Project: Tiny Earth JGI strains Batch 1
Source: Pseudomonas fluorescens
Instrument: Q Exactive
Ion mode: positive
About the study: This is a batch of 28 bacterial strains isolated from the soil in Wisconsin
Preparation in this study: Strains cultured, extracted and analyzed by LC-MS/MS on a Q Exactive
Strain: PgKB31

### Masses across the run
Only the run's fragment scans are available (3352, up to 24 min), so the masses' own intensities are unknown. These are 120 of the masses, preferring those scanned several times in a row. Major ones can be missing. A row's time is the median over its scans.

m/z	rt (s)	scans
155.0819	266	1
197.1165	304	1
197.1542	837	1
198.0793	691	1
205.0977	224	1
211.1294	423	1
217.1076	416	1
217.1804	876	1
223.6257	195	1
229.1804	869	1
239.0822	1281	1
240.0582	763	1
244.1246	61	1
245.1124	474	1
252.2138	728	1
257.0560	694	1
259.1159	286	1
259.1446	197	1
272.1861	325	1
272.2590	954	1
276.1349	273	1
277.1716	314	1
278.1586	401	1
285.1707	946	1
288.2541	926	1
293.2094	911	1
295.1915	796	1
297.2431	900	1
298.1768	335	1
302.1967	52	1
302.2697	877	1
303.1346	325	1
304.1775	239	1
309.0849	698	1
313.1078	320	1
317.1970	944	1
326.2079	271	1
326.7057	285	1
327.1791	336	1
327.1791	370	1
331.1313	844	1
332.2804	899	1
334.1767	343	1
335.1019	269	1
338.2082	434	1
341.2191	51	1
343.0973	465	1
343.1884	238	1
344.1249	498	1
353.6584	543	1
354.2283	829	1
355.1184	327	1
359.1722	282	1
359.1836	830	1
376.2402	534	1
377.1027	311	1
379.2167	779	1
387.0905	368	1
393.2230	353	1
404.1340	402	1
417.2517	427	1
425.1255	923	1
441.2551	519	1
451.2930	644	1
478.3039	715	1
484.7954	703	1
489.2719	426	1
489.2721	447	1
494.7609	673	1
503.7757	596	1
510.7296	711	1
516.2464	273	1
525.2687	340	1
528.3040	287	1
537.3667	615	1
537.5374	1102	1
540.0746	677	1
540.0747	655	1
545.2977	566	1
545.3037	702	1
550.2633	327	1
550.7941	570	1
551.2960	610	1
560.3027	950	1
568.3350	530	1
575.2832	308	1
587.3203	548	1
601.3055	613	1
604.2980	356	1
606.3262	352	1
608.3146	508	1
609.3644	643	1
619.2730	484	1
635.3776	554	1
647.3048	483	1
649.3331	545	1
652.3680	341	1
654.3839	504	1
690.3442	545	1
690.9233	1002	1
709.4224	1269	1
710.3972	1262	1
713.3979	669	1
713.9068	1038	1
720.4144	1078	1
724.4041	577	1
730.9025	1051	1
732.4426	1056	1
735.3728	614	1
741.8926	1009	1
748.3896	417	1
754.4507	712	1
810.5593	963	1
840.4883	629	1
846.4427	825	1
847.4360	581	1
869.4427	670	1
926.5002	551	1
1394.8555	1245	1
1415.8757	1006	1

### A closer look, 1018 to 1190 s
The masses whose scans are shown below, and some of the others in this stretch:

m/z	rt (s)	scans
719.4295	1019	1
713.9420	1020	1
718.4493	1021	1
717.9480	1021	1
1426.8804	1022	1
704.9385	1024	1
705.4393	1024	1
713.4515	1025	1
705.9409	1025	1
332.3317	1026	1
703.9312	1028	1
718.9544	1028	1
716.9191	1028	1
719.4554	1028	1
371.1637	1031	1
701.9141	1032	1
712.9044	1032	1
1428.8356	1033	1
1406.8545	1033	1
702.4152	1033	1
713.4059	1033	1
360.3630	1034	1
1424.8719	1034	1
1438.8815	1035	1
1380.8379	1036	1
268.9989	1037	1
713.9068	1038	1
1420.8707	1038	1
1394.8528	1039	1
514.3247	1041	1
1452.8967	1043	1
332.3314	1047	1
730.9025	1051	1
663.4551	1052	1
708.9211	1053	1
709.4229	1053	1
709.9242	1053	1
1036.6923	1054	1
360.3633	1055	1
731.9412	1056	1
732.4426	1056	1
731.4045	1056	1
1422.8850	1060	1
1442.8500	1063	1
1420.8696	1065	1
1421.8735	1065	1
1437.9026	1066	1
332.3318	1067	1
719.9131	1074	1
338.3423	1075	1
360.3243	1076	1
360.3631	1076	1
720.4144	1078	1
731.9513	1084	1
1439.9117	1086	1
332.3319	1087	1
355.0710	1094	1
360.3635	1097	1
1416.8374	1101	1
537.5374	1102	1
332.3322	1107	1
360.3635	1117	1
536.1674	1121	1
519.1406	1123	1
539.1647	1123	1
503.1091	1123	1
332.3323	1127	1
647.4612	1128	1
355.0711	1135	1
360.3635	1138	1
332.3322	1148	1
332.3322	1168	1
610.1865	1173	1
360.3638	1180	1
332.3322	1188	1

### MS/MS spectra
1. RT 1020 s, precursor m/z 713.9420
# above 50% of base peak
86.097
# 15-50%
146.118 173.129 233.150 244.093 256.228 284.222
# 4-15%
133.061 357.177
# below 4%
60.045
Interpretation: Fragments with one fitting formula: 173.129 C8H17N2O2+, 146.118 C7H16NO2+, 86.097 C5H12N+. Possible markers: 86.097 (leucine or isoleucine immonium).

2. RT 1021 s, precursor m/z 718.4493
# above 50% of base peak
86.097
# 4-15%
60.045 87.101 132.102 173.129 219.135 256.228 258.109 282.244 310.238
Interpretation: Fragments with one fitting formula: 173.129 C8H17N2O2+, 132.102 C6H14NO2+, 86.097 C5H12N+. Possible markers: 86.097 (leucine or isoleucine immonium).

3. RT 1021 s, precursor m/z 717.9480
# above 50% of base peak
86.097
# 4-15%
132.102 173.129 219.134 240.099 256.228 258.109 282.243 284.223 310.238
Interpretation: Fragments with one fitting formula: 173.129 C8H17N2O2+, 132.102 C6H14NO2+, 86.097 C5H12N+. Possible markers: 86.097 (leucine or isoleucine immonium).

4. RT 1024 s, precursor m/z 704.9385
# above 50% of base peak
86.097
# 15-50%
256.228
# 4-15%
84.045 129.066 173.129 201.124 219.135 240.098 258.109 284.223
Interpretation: Fragments with one fitting formula: 173.129 C8H17N2O2+, 129.066 C5H9N2O2+, 86.097 C5H12N+, 84.045 C4H6NO+. Possible markers: 86.097 (leucine or isoleucine immonium).

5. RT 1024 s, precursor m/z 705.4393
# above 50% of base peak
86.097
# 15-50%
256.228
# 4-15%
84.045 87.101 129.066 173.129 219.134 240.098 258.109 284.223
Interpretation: Fragments with one fitting formula: 173.129 C8H17N2O2+, 129.066 C5H9N2O2+, 86.097 C5H12N+. Possible markers: 86.097 (leucine or isoleucine immonium).

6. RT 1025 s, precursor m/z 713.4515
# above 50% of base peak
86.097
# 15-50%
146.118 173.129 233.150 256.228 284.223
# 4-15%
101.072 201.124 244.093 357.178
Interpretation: Fragments with one fitting formula: 173.129 C8H17N2O2+, 146.118 C7H16NO2+, 86.097 C5H12N+. Possible markers: 86.097 (leucine or isoleucine immonium).

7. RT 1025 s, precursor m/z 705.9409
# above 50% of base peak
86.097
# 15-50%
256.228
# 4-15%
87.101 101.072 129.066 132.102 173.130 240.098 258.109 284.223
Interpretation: Fragments with one fitting formula: 173.130 C8H17N2O2+, 132.102 C6H14NO2+, 129.066 C5H9N2O2+, 101.072 C4H9N2O+, 86.097 C5H12N+. Possible markers: 86.097 (leucine or isoleucine immonium).

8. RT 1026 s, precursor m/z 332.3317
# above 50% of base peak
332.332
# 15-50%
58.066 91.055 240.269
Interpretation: [M]+ of C23H42N: Benzyl-dimethyl-tetradecylammonium, CCCCCCCCCCCCCC[N+](C)(C)Cc1ccccc1, or an isomer much like it. Class: Benzene and substituted derivatives.
Assigned peaks: 58.066 C3H8N+ | 91.055 C7H7+ | 240.269 C16H34N+ (loss of C7H8) | 332.332 C23H42N+ (precursor)

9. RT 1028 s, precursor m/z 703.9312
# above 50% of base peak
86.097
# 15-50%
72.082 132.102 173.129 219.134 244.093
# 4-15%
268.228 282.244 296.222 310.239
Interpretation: Fragments with one fitting formula: 173.129 C8H17N2O2+, 132.102 C6H14NO2+, 86.097 C5H12N+. Possible markers: 86.097 (leucine or isoleucine immonium).

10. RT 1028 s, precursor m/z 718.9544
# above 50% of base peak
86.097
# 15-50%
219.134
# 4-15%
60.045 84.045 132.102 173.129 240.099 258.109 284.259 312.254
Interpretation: Fragments with one fitting formula: 173.129 C8H17N2O2+, 132.102 C6H14NO2+, 86.097 C5H12N+, 84.045 C4H6NO+. Possible markers: 86.097 (leucine or isoleucine immonium).

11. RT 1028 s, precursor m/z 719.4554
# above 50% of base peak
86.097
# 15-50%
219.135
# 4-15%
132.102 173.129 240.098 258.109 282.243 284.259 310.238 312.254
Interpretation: Fragments with one fitting formula: 173.129 C8H17N2O2+, 132.102 C6H14NO2+, 86.097 C5H12N+. Possible markers: 86.097 (leucine or isoleucine immonium).

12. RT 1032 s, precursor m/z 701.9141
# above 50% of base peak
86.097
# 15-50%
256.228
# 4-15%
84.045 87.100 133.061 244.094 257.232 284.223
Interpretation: Fragments with one fitting formula: 86.097 C5H12N+, 84.045 C4H6NO+. Possible markers: 86.097 (leucine or isoleucine immonium).

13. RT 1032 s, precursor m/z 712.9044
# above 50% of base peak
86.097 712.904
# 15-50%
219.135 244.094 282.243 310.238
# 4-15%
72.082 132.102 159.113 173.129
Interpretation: Fragments with one fitting formula: 173.129 C8H17N2O2+, 159.113 C7H15N2O2+, 132.102 C6H14NO2+, 86.097 C5H12N+. Possible markers: 86.097 (leucine or isoleucine immonium).

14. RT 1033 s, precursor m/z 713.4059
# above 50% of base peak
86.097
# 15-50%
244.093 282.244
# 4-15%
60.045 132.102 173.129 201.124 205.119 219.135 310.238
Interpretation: Fragments with one fitting formula: 173.129 C8H17N2O2+, 132.102 C6H14NO2+, 86.097 C5H12N+. Possible markers: 86.097 (leucine or isoleucine immonium).

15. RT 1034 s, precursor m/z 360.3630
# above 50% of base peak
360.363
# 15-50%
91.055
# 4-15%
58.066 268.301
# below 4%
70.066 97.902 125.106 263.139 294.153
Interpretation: [M]+ of C25H46N: Cetalkonium, CCCCCCCCCCCCCCCC[N+](C)(C)Cc1ccccc1, or an isomer much like it. Class: Benzene and substituted derivatives.
Assigned peaks: 58.066 C3H8N+ | 70.066 C4H8N+ | 91.055 C7H7+ | 268.301 C18H38N+ (loss of C7H8) | 360.363 C25H46N+ (precursor)

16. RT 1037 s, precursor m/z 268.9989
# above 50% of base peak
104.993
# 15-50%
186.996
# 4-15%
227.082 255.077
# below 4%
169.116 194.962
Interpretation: Likely salt cluster ion: C6H9O6Na4+.

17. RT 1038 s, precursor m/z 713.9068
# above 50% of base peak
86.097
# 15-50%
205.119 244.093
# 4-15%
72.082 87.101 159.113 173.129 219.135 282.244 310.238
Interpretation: Fragments with one fitting formula: 173.129 C8H17N2O2+, 159.113 C7H15N2O2+, 86.097 C5H12N+. Possible markers: 86.097 (leucine or isoleucine immonium).

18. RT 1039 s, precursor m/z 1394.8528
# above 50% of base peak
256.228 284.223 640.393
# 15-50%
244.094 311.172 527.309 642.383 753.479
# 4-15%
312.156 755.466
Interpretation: Tentatively Gacamide A, CCCCCCCC(O)CC(=O)NC(CC(C)C)C(=O)NC(CC(=O)O)C(=O)NC(CCC(N)=O)C(=O)NC(C(=O)NC(CC(C)C)C(=O)NC(CCC(N)=O)C(=O)NC1COC(=O)C(C(C)CC)NC(=O)C(CO)NC(=O)C(CC(C)C)NC(=O)C(CC(C)C)NC1=O)C(C)CC or a related isomer (C66H115N13O19, [M+H]+). Class: Peptidomimetics.
Assigned peaks: 244.094 C9H14N3O5+ | 256.228 C15H30NO2+ | 284.223 C16H30NO3+ | 312.156 C14H22N3O5+

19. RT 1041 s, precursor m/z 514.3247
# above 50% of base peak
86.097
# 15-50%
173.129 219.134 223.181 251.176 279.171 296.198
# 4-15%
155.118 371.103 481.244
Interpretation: Ion formula probably C24H44N5O7+.
Assigned peaks: 86.097 C5H12N+ | 155.118 C8H15N2O+ | 173.129 C8H17N2O2+ | 219.134 C9H19N2O4+ | 223.181 C13H23N2O+ | 251.176 C14H23N2O2+ | 279.171 C15H23N2O3+ | 296.198 C15H26N3O3+

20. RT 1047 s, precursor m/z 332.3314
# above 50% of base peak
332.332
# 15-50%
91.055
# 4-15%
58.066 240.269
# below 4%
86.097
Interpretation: [M]+ of C23H42N: Benzyl-dimethyl-tetradecylammonium, CCCCCCCCCCCCCC[N+](C)(C)Cc1ccccc1, or an isomer much like it. Class: Benzene and substituted derivatives.
Assigned peaks: 58.066 C3H8N+ | 86.097 C5H12N+ | 91.055 C7H7+ | 240.269 C16H34N+ (loss of C7H8) | 332.332 C23H42N+ (precursor)

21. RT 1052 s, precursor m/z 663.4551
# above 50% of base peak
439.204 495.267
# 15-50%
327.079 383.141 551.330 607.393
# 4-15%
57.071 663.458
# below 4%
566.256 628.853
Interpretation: Tentative: Tris(2,4-di-tert-butylphenyl)phosphate (C42H63O4P, [M+H]+), CC(C)(C)c1ccc(OP(=O)(Oc2ccc(C(C)(C)C)cc2C(C)(C)C)Oc2ccc(C(C)(C)C)cc2C(C)(C)C)c(C(C)(C)C)c1, or a close isomer. Belongs to Organic acids and derivatives > Organic phosphoric acids and derivatives.
Assigned peaks: 383.141 C22H24O4P+ | 439.204 C26H32O4P+ | 495.267 C30H40O4P+ | 551.330 C34H48O4P+ | 607.393 C38H56O4P+ (loss of C4H8) | 663.458 C42H64O4P+ (precursor)

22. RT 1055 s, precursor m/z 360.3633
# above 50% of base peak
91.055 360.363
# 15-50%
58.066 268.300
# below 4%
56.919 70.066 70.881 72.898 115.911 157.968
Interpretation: [M]+ of C25H46N: Cetalkonium, CCCCCCCCCCCCCCCC[N+](C)(C)Cc1ccccc1, or an isomer much like it. Class: Benzene and substituted derivatives.
Assigned peaks: 58.066 C3H8N+ | 91.055 C7H7+ | 268.300 C18H38N+ (loss of C7H8) | 360.363 C25H46N+ (precursor)

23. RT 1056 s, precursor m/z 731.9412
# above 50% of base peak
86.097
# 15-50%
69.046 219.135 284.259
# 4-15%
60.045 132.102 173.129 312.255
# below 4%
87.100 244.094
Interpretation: Fragments with one fitting formula: 173.129 C8H17N2O2+, 132.102 C6H14NO2+, 86.097 C5H12N+. Possible markers: 86.097 (leucine or isoleucine immonium).

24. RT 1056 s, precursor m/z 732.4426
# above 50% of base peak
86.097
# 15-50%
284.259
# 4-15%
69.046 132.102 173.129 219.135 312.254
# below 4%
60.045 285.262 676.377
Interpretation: Fragments with one fitting formula: 173.129 C8H17N2O2+, 132.102 C6H14NO2+, 86.097 C5H12N+. Possible markers: 86.097 (leucine or isoleucine immonium). Formula candidates: C37H63N3NaO10+, score 0.09.

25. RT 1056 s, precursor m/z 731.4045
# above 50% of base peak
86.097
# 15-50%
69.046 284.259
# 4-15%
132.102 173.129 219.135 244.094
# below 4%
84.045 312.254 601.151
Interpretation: Fragments with one fitting formula: 173.129 C8H17N2O2+, 132.102 C6H14NO2+, 86.097 C5H12N+. Possible markers: 86.097 (leucine or isoleucine immonium).

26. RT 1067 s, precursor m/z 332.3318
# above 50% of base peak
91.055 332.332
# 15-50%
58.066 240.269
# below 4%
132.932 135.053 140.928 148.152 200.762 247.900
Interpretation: [M]+ of C23H42N: Benzyl-dimethyl-tetradecylammonium, CCCCCCCCCCCCCC[N+](C)(C)Cc1ccccc1, or an isomer much like it. Class: Benzene and substituted derivatives.
Assigned peaks: 58.066 C3H8N+ | 91.055 C7H7+ | 240.269 C16H34N+ (loss of C7H8) | 332.332 C23H42N+ (precursor)

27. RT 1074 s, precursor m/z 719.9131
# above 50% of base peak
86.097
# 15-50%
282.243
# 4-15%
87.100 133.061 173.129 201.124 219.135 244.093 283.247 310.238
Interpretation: Fragments with one fitting formula: 173.129 C8H17N2O2+, 86.097 C5H12N+. Possible markers: 86.097 (leucine or isoleucine immonium).

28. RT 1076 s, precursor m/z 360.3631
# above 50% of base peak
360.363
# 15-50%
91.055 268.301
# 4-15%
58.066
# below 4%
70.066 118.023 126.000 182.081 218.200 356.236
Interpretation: [M]+ of C25H46N: Cetalkonium, CCCCCCCCCCCCCCCC[N+](C)(C)Cc1ccccc1, or an isomer much like it. Class: Benzene and substituted derivatives.
Assigned peaks: 58.066 C3H8N+ | 70.066 C4H8N+ | 91.055 C7H7+ | 268.301 C18H38N+ (loss of C7H8) | 360.363 C25H46N+ (precursor)

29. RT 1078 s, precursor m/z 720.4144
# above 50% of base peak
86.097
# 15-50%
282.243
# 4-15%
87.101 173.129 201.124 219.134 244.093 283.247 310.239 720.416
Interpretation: Fragments with one fitting formula: 173.129 C8H17N2O2+, 86.097 C5H12N+. Possible markers: 86.097 (leucine or isoleucine immonium).

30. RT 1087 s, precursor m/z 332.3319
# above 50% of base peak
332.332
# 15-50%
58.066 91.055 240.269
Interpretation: [M]+ of C23H42N: Benzyl-dimethyl-tetradecylammonium, CCCCCCCCCCCCCC[N+](C)(C)Cc1ccccc1, or an isomer much like it. Class: Benzene and substituted derivatives.
Assigned peaks: 58.066 C3H8N+ | 91.055 C7H7+ | 240.269 C16H34N+ (loss of C7H8) | 332.332 C23H42N+ (precursor)

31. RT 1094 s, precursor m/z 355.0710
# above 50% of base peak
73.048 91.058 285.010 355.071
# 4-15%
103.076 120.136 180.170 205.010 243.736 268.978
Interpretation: Likely siloxane background ion.

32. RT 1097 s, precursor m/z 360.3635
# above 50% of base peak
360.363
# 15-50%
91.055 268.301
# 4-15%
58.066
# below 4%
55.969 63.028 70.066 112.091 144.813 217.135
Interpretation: [M]+ of C25H46N: Cetalkonium, CCCCCCCCCCCCCCCC[N+](C)(C)Cc1ccccc1, or an isomer much like it. Class: Benzene and substituted derivatives.
Assigned peaks: 58.066 C3H8N+ | 70.066 C4H8N+ | 91.055 C7H7+ | 268.301 C18H38N+ (loss of C7H8) | 360.363 C25H46N+ (precursor)

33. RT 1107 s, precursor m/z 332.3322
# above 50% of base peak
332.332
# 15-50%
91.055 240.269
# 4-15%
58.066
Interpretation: [M]+ of C23H42N: Benzyl-dimethyl-tetradecylammonium, CCCCCCCCCCCCCC[N+](C)(C)Cc1ccccc1, or an isomer much like it. Class: Benzene and substituted derivatives.
Assigned peaks: 58.066 C3H8N+ | 91.055 C7H7+ | 240.269 C16H34N+ (loss of C7H8) | 332.332 C23H42N+ (precursor)

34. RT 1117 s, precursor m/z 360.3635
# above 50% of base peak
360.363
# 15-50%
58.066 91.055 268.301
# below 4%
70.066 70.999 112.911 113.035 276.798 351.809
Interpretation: [M]+ of C25H46N: Cetalkonium, CCCCCCCCCCCCCCCC[N+](C)(C)Cc1ccccc1, or an isomer much like it. Class: Benzene and substituted derivatives.
Assigned peaks: 58.066 C3H8N+ | 70.066 C4H8N+ | 91.055 C7H7+ | 268.301 C18H38N+ (loss of C7H8) | 360.363 C25H46N+ (precursor)

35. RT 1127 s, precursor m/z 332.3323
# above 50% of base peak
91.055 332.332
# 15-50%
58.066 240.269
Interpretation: [M]+ of C23H42N: Benzyl-dimethyl-tetradecylammonium, CCCCCCCCCCCCCC[N+](C)(C)Cc1ccccc1, or an isomer much like it. Class: Benzene and substituted derivatives.
Assigned peaks: 58.066 C3H8N+ | 91.055 C7H7+ | 240.269 C16H34N+ (loss of C7H8) | 332.332 C23H42N+ (precursor)

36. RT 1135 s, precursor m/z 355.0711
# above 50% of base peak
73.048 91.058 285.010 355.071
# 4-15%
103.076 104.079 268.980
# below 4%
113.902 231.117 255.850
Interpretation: Likely siloxane background ion.

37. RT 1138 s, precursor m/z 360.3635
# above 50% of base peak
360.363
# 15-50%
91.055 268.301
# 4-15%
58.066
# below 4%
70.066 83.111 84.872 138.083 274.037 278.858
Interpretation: [M]+ of C25H46N: Cetalkonium, CCCCCCCCCCCCCCCC[N+](C)(C)Cc1ccccc1, or an isomer much like it. Class: Benzene and substituted derivatives.
Assigned peaks: 58.066 C3H8N+ | 70.066 C4H8N+ | 91.055 C7H7+ | 268.301 C18H38N+ (loss of C7H8) | 360.363 C25H46N+ (precursor)

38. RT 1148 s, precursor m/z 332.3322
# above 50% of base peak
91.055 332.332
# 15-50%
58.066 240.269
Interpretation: [M]+ of C23H42N: Benzyl-dimethyl-tetradecylammonium, CCCCCCCCCCCCCC[N+](C)(C)Cc1ccccc1, or an isomer much like it. Class: Benzene and substituted derivatives.
Assigned peaks: 58.066 C3H8N+ | 91.055 C7H7+ | 240.269 C16H34N+ (loss of C7H8) | 332.332 C23H42N+ (precursor)

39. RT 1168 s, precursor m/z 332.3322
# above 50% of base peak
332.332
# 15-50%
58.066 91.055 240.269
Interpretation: [M]+ of C23H42N: Benzyl-dimethyl-tetradecylammonium, CCCCCCCCCCCCCC[N+](C)(C)Cc1ccccc1, or an isomer much like it. Class: Benzene and substituted derivatives.
Assigned peaks: 58.066 C3H8N+ | 91.055 C7H7+ | 240.269 C16H34N+ (loss of C7H8) | 332.332 C23H42N+ (precursor)

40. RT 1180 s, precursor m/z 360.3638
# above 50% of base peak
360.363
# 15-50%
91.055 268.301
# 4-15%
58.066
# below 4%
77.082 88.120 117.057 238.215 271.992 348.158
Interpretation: [M]+ of C25H46N: Cetalkonium, CCCCCCCCCCCCCCCC[N+](C)(C)Cc1ccccc1, or an isomer much like it. Class: Benzene and substituted derivatives.
Assigned peaks: 58.066 C3H8N+ | 91.055 C7H7+ | 268.301 C18H38N+ (loss of C7H8) | 360.363 C25H46N+ (precursor)

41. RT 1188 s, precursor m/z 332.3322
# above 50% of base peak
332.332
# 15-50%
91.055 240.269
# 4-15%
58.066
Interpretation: [M]+ of C23H42N: Benzyl-dimethyl-tetradecylammonium, CCCCCCCCCCCCCC[N+](C)(C)Cc1ccccc1, or an isomer much like it. Class: Benzene and substituted derivatives.
Assigned peaks: 58.066 C3H8N+ | 91.055 C7H7+ | 240.269 C16H34N+ (loss of C7H8) | 332.332 C23H42N+ (precursor)

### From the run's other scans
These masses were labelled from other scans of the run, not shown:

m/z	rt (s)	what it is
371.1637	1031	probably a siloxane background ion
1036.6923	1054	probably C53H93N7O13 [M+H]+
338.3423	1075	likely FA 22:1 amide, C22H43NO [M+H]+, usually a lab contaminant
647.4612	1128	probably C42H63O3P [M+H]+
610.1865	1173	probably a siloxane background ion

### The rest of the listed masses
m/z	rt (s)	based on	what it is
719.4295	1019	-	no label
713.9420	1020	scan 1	no label
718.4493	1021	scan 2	no label
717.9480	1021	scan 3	no label
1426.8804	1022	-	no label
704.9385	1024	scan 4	no label
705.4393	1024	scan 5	no label
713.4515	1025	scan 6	no label
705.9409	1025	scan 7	no label
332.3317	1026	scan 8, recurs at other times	Benzyl-dimethyl-tetradecylammonium or an isomer, C23H42N [M]+, usually a lab contaminant (perhaps background, or a peak's tail)
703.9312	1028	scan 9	no label
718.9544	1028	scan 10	no label
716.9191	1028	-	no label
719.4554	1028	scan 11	no label
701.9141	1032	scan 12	no label
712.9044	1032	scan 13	no label
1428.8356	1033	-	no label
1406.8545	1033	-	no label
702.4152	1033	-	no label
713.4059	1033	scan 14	no label
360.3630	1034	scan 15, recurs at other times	Cetalkonium or an isomer, C25H46N [M]+, usually a lab contaminant (perhaps background, or a peak's tail)
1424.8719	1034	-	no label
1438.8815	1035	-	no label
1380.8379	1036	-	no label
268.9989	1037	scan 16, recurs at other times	probably a salt cluster ion (perhaps background, or a peak's tail)
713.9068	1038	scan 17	no label
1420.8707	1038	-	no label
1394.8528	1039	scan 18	tentatively Gacamide A or an isomer, C66H115N13O19 [M+H]+
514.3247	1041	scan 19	tentatively C24H44N5O7+
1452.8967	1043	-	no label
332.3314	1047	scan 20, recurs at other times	Benzyl-dimethyl-tetradecylammonium or an isomer, C23H42N [M]+, usually a lab contaminant (perhaps background, or a peak's tail)
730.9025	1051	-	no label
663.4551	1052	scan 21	tentatively Tris(2,4-di-tert-butylphenyl)phosphate or an isomer, C42H63O4P [M+H]+, usually a lab contaminant
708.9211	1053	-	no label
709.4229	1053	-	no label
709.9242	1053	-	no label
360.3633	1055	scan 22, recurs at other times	Cetalkonium or an isomer, C25H46N [M]+, usually a lab contaminant (perhaps background, or a peak's tail)
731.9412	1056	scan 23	no label
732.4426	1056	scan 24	no label
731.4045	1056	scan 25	no label
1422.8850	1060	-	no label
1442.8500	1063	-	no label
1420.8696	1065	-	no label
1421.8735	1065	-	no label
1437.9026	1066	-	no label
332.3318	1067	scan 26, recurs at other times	Benzyl-dimethyl-tetradecylammonium or an isomer, C23H42N [M]+, usually a lab contaminant (perhaps background, or a peak's tail)
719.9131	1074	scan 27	no label
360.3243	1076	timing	probably [M+Na]+ of the molecule that gives 338.3423 (likely FA 22:1 amide), usually a lab contaminant
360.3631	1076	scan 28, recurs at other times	Cetalkonium or an isomer, C25H46N [M]+, usually a lab contaminant (perhaps background, or a peak's tail)
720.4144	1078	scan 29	no label
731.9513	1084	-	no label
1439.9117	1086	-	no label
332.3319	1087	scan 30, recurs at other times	Benzyl-dimethyl-tetradecylammonium or an isomer, C23H42N [M]+, usually a lab contaminant (perhaps background, or a peak's tail)
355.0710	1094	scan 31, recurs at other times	probably a siloxane background ion (perhaps background, or a peak's tail)
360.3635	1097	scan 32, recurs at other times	Cetalkonium or an isomer, C25H46N [M]+, usually a lab contaminant (perhaps background, or a peak's tail)
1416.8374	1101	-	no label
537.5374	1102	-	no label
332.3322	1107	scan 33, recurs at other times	Benzyl-dimethyl-tetradecylammonium or an isomer, C23H42N [M]+, usually a lab contaminant (perhaps background, or a peak's tail)
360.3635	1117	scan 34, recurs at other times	Cetalkonium or an isomer, C25H46N [M]+, usually a lab contaminant (perhaps background, or a peak's tail)
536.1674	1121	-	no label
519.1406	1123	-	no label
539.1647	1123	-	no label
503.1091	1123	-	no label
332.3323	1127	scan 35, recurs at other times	Benzyl-dimethyl-tetradecylammonium or an isomer, C23H42N [M]+, usually a lab contaminant (perhaps background, or a peak's tail)
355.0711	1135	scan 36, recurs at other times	probably a siloxane background ion (perhaps background, or a peak's tail)
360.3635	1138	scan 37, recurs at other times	Cetalkonium or an isomer, C25H46N [M]+, usually a lab contaminant (perhaps background, or a peak's tail)
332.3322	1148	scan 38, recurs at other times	Benzyl-dimethyl-tetradecylammonium or an isomer, C23H42N [M]+, usually a lab contaminant (perhaps background, or a peak's tail)
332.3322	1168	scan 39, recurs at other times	Benzyl-dimethyl-tetradecylammonium or an isomer, C23H42N [M]+, usually a lab contaminant (perhaps background, or a peak's tail)
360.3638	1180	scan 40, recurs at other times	Cetalkonium or an isomer, C25H46N [M]+, usually a lab contaminant (perhaps background, or a peak's tail)
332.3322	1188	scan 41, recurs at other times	Benzyl-dimethyl-tetradecylammonium or an isomer, C23H42N [M]+, usually a lab contaminant (perhaps background, or a peak's tail)

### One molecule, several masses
- At 1075 s, 2 masses probably come from one molecule, likely FA 22:1 amide (C22H43NO), usually a lab contaminant: 338.3423 [M+H]+ and 360.3243 [M+Na]+.